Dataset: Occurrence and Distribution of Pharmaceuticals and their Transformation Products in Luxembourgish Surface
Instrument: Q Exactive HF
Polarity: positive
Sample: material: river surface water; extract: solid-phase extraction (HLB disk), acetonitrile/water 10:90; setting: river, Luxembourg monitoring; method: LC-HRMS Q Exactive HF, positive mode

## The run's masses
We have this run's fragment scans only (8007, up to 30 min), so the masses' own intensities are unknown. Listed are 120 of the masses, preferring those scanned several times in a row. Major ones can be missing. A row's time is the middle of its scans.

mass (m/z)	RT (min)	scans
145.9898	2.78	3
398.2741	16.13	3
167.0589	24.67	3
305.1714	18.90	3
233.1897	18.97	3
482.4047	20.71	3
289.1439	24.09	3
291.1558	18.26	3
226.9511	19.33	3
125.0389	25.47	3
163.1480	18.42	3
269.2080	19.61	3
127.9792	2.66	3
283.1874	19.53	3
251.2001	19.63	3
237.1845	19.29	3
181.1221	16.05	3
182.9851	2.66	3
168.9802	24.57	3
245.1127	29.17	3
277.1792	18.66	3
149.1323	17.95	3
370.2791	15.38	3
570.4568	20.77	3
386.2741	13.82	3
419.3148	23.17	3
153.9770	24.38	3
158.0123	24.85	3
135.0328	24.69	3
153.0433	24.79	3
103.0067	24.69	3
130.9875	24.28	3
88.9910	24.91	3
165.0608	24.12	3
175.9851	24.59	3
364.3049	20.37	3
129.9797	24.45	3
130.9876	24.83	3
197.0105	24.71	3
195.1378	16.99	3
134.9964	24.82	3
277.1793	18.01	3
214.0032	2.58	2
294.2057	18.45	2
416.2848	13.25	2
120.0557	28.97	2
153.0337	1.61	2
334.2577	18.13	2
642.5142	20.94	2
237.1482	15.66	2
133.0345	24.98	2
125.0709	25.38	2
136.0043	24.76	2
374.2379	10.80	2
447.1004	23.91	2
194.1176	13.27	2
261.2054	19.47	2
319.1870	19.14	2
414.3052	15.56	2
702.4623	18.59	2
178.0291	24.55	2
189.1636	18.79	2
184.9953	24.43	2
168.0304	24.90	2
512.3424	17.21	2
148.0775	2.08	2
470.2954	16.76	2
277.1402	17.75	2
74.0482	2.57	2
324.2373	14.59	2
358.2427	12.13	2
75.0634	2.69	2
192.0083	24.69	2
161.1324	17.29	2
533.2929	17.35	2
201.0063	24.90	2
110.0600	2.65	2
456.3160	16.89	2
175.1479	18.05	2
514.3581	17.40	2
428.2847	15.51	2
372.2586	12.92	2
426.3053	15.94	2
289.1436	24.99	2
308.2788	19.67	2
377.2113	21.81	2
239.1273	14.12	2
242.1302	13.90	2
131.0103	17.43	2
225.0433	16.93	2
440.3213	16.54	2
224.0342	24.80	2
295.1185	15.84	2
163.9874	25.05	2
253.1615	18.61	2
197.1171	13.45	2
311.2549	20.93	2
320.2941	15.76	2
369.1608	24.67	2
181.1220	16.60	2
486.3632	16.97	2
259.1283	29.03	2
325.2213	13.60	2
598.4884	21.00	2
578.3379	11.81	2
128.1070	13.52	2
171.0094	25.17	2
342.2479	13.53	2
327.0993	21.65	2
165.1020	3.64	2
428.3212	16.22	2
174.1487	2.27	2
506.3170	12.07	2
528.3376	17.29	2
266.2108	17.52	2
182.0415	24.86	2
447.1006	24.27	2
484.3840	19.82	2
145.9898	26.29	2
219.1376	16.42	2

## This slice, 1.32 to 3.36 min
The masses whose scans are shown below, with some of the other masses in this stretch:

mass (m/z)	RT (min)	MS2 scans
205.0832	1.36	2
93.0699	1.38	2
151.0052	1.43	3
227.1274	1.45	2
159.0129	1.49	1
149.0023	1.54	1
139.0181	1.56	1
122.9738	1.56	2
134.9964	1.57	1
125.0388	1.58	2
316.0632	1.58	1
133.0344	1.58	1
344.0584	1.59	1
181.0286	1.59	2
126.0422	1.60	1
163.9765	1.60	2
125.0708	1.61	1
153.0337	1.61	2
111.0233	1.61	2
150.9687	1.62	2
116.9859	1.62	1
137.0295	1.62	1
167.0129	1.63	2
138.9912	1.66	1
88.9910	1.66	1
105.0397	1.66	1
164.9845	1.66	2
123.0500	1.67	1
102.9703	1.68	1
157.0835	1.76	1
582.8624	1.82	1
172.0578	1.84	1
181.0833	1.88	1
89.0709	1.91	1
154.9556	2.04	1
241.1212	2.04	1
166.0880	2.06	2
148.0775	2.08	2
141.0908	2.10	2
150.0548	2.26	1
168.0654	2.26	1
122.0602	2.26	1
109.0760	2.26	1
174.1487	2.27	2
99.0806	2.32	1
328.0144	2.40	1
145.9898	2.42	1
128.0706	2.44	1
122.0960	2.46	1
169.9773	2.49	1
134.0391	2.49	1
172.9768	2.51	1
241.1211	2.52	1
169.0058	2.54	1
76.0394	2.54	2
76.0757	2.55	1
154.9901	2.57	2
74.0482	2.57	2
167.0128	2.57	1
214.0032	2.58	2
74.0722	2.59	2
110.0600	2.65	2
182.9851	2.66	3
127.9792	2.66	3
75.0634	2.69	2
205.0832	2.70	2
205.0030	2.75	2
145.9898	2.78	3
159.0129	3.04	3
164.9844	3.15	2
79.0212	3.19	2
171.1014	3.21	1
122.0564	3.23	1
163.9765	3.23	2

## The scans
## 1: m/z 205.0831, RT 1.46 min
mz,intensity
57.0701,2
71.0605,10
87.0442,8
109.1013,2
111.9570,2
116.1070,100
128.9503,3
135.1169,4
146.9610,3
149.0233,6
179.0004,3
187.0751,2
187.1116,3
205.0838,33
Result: Composition C10H14NaO3+; not identified further. This ion alone may not settle the call. Much of the strong signal is not assigned to this ion.

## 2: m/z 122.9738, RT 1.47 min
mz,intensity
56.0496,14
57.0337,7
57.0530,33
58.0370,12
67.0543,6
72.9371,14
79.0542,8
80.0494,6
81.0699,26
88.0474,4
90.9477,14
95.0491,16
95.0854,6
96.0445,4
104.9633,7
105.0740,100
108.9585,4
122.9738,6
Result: Precursor loses CH4O to 90.9477. No confident formula. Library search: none.

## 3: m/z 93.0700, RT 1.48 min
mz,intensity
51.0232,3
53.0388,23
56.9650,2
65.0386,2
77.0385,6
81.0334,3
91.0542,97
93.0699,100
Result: Composition C7H9+; not identified further.

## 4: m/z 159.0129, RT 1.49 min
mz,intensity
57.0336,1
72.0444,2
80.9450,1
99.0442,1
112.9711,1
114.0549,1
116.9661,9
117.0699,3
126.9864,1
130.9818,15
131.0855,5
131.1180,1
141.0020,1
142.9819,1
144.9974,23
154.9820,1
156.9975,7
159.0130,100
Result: Reads as inorganic or metal-containing ion. A better scan would help confirm this. (p = 0.74)

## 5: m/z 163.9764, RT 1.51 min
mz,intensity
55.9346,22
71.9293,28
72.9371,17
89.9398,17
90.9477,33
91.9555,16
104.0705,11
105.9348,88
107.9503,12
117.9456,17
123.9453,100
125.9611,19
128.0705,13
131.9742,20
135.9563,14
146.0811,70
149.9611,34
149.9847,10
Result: Reads as inorganic or metal-containing ion. (p = 0.80)

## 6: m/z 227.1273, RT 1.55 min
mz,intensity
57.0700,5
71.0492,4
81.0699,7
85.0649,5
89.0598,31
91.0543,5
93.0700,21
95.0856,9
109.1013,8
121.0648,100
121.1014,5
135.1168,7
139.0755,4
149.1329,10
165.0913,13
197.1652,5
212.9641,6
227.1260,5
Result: C12H19O4+; most likely C12H18O4 as [M+H]+. No structure assigned. (p = 0.80).
Structure candidates for C12H18O4 [M+H]+, most likely first:
- 0.42 2-[2-(2-phenoxyethoxy)ethoxy]ethanol, OCCOCCOCCOc1ccccc1
- 0.58 other
Assigned peaks:
- 227.1260 precursor
- 165.0913 C10H13O2+ (C2H6O2 lost)
- 149.1329 C11H17+ (CH2O4 lost)
- 139.0755 C8H11O2+ (C4H8O2 lost)
- 135.1168 C10H15+ (C2H4O4 lost)
- 121.1014 C9H13+
- 121.0648 C8H9O+
- 109.1013 C8H13+
- 95.0856 C7H11+
- 93.0700 C7H9+
- 91.0543 C7H7+
- 89.0598 C4H9O2+
- 85.0649 C5H9O+
- 81.0699 C6H9+
- 71.0492 C4H7O+
- 57.0700 C4H9+

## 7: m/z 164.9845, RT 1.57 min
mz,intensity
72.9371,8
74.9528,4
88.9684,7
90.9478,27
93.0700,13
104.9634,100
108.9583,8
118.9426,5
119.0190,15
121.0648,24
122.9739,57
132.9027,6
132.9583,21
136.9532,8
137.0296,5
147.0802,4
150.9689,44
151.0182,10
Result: Probably not a sample metabolite as such: iron adduct ion, FeC3H9O4+. (p = 0.97)

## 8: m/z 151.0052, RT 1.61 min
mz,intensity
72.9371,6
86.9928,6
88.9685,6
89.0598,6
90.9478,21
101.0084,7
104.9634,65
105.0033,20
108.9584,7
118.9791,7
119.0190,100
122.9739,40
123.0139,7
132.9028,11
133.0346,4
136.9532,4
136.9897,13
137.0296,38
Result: Reads as inorganic or metal-containing ion. A better scan would help confirm this. (p = 0.78)

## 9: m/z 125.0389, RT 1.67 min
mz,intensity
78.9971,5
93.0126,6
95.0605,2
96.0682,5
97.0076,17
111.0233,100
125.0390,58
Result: Probably not a sample metabolite as such: aluminium adduct ion, AlC2H10O4+. (p = 0.86)

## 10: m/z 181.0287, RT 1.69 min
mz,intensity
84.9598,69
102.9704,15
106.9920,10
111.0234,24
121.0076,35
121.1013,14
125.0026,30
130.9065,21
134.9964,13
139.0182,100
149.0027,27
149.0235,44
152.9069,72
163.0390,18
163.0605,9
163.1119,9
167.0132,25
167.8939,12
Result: Probably not a sample metabolite as such: calcium adduct ion, CaC6H9N2O2+. (p = 0.83)

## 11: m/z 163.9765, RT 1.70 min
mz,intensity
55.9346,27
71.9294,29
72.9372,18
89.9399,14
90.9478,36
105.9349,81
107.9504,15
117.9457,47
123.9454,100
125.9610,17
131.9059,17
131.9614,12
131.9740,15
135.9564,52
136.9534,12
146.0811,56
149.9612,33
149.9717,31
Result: Reads as inorganic or metal-containing ion. (p = 0.80)

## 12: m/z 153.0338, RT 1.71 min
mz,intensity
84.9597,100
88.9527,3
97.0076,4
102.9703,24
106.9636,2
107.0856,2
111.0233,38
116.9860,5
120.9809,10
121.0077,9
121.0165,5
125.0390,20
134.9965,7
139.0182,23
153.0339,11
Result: Precursor loses CO to 125.0390, C2H2O to 111.0233. No confident formula. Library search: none.

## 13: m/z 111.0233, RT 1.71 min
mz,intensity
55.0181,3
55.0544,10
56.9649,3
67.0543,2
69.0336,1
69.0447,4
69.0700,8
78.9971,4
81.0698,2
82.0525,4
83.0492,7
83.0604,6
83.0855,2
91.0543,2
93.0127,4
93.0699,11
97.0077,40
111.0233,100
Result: Precursor loses H2O to 93.0127. No confident formula. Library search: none.

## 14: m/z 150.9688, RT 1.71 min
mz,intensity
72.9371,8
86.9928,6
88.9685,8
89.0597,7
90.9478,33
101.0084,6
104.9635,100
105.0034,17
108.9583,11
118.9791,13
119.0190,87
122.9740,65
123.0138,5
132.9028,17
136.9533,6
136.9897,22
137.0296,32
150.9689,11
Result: Probably not a sample metabolite as such: iron adduct ion, FeC2H7O4+. (p = 0.96)

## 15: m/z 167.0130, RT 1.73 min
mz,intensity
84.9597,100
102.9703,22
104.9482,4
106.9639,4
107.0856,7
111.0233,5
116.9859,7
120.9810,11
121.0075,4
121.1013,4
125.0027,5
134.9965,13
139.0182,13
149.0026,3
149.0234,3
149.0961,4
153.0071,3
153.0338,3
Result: Probably not a sample metabolite as such: calcium adduct ion, CaC5H7N2O2+. A better scan would help confirm this. (p = 0.78)

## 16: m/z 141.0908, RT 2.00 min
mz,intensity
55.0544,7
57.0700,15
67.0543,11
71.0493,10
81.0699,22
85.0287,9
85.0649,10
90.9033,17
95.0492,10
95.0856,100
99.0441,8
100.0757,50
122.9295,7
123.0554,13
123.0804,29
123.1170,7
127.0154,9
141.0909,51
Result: C8H13O2+; most likely C8H12O2 as [M+H]+. No structure assigned. (p = 0.84).
Assigned peaks:
- 141.0909 precursor
- 123.0804 C8H11O+ (H2O lost)
- 99.0441 C5H7O2+ (C3H6 lost)
- 95.0856 C7H11+ (CH2O2 lost)
- 95.0492 C6H7O+ (C2H6O lost)
- 85.0649 C5H9O+ (C3H4O lost)
- 85.0287 C4H5O2+ (C4H8 lost)
- 81.0699 C6H9+ (C2H4O2 lost)
- 71.0493 C4H7O+ (C4H6O lost)
- 67.0543 C5H7+ (C3H6O2 lost)
- 57.0700 C4H9+ (C4H4O2 lost)
- 55.0544 C4H7+ (C4H6O2 lost)

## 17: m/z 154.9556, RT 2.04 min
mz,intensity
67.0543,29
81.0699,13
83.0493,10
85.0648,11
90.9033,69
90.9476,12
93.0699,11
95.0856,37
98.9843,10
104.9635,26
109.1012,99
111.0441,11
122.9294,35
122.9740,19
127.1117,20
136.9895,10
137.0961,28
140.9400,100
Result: Precursor loses CH4O to 122.9294. No confident formula. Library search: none.

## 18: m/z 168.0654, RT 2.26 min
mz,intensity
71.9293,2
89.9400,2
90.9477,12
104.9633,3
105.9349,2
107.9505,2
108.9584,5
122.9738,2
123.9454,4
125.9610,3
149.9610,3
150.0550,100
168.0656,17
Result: C8H10NO3+; most likely C8H9NO3 as [M+H]+. No structure assigned. (p = 0.99).
Assigned peaks:
- 168.0656 precursor
- 150.0550 C8H8NO2+ (H2O lost)

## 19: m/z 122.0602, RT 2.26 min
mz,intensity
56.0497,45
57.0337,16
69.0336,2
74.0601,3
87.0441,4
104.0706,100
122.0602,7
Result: C7H8NO+; most likely C7H7NO as [M+H]+. No structure assigned.

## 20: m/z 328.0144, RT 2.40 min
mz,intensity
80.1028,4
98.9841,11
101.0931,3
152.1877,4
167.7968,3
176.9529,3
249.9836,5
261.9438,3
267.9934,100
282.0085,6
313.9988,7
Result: Precursor loses C2H4O2 to 267.9934. Tentative formulas, best first: C12H11ClN3O4S+ 0.20. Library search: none.

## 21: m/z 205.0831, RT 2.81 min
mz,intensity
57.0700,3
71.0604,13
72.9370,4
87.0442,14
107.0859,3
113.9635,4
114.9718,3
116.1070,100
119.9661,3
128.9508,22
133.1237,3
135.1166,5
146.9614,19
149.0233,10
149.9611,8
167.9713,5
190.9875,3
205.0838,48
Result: Composition C10H14NaO3+; not identified further. This ion alone may not settle the call. Much of the strong signal is not assigned to this ion.

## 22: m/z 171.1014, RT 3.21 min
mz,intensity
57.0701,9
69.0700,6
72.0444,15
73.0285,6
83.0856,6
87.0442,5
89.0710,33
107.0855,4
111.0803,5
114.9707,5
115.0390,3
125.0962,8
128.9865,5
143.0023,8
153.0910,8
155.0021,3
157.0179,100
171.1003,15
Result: Fragments with one fitting formula: 87.0442 C4H7O2+, 83.0856 C6H11+, 73.0285 C3H5O2+, 69.0700 C5H9+, 57.0701 C4H9+. No confident formula. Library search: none.

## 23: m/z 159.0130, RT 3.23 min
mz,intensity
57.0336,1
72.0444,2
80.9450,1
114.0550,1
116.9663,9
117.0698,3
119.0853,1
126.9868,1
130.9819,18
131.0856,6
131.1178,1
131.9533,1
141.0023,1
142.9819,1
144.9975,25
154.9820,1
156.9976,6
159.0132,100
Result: Precursor loses C2H4 to 130.9819, C3H6 to 116.9663. No confident formula. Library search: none.

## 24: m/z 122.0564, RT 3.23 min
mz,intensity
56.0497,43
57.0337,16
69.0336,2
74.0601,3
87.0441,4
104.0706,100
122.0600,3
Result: Fragments with one fitting formula: 57.0337 C3H5O+, 56.0497 C3H6N+. No confident formula. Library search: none.

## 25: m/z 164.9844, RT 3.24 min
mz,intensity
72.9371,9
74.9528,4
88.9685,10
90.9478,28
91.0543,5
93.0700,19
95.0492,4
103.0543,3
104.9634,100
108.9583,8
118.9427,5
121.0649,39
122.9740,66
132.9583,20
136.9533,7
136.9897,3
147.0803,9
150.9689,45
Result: Probably not a sample metabolite as such: iron adduct ion, FeC3H9O4+. (p = 0.97)

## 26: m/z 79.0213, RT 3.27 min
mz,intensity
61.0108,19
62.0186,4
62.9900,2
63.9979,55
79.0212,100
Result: Best structure, with high confidence: Dimethyl sulfoxide, C[S+](C)[O-] (C2H6OS, [M+H]+). (p = 0.90).
Structure candidates for C2H6OS [M+H]+, most likely first:
- 0.90 Dimethyl sulfoxide, C[S+](C)[O-]
- 0.10 other
Assigned peaks:
- 79.0212 precursor
- 61.0108 C2H5S+ (H2O lost)

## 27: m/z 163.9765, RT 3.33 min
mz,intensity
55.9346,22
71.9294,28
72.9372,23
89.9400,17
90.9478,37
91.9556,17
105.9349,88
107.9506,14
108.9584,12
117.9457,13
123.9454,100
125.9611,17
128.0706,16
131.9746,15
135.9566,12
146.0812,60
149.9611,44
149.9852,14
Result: Reads as inorganic or metal-containing ion. (p = 0.80)

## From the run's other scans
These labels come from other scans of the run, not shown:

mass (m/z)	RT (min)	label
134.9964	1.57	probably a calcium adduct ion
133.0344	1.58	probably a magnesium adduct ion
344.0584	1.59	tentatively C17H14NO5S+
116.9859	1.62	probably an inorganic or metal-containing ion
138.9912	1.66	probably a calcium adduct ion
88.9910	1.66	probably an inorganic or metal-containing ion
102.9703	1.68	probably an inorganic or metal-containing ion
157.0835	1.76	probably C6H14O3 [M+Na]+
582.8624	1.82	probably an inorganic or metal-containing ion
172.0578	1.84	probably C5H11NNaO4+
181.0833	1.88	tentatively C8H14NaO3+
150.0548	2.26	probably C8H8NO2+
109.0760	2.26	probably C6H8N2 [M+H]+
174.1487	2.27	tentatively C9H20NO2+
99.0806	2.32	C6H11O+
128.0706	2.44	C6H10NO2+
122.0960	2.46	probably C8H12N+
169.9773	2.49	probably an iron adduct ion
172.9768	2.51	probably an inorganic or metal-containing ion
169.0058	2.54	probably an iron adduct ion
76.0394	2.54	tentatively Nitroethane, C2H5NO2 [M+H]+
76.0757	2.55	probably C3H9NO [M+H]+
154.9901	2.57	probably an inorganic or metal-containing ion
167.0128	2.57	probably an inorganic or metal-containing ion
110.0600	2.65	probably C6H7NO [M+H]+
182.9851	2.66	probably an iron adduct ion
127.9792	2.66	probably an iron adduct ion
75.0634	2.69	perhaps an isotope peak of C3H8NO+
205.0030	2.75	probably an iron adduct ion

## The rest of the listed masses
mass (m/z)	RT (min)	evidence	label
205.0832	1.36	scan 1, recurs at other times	probably C10H14NaO3+ (the spectrum may be mixed) (perhaps background, or a peak's tail)
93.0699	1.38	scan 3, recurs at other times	probably C7H9+ (perhaps background, or a peak's tail)
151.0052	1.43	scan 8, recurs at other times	probably an inorganic or metal-containing ion (perhaps background, or a peak's tail)
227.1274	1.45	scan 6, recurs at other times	probably C12H18O4 [M+H]+ (perhaps background, or a peak's tail)
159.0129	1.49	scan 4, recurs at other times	probably an inorganic or metal-containing ion (perhaps background, or a peak's tail)
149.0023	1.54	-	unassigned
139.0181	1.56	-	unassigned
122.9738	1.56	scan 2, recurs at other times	unassigned (perhaps background, or a peak's tail)
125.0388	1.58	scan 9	probably an aluminium adduct ion
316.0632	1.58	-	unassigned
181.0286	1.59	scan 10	probably a calcium adduct ion
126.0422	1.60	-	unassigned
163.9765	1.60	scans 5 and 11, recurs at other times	probably an inorganic or metal-containing ion (perhaps background, or a peak's tail)
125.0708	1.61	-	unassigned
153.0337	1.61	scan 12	unassigned
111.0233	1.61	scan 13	unassigned
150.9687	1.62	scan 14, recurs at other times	probably an iron adduct ion (perhaps background, or a peak's tail)
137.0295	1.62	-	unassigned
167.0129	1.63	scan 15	probably a calcium adduct ion
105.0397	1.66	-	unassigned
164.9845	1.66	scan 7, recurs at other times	probably an iron adduct ion (perhaps background, or a peak's tail)
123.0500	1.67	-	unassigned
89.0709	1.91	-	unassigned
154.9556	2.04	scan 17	unassigned
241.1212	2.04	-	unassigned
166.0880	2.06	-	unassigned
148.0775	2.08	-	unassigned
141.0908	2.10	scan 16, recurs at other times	probably C8H12O2 [M+H]+ (perhaps background, or a peak's tail)
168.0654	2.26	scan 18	probably C8H9NO3 [M+H]+
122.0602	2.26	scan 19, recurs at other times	probably C7H7NO [M+H]+ (perhaps background, or a peak's tail)
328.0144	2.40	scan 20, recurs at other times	unassigned (perhaps background, or a peak's tail)
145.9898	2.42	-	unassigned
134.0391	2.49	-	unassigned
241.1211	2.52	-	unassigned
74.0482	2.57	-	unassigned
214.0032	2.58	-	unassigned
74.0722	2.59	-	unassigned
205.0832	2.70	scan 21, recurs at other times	probably C10H14NaO3+ (the spectrum may be mixed) (perhaps background, or a peak's tail)
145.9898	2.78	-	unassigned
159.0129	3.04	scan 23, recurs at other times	unassigned (perhaps background, or a peak's tail)
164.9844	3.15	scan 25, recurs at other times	probably an iron adduct ion (perhaps background, or a peak's tail)
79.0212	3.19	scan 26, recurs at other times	Dimethyl sulfoxide, C2H6OS [M+H]+, usually a lab contaminant (perhaps background, or a peak's tail)
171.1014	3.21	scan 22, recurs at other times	unassigned (perhaps background, or a peak's tail)
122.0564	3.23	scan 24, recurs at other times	unassigned (perhaps background, or a peak's tail)
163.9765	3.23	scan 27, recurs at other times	probably an inorganic or metal-containing ion (perhaps background, or a peak's tail)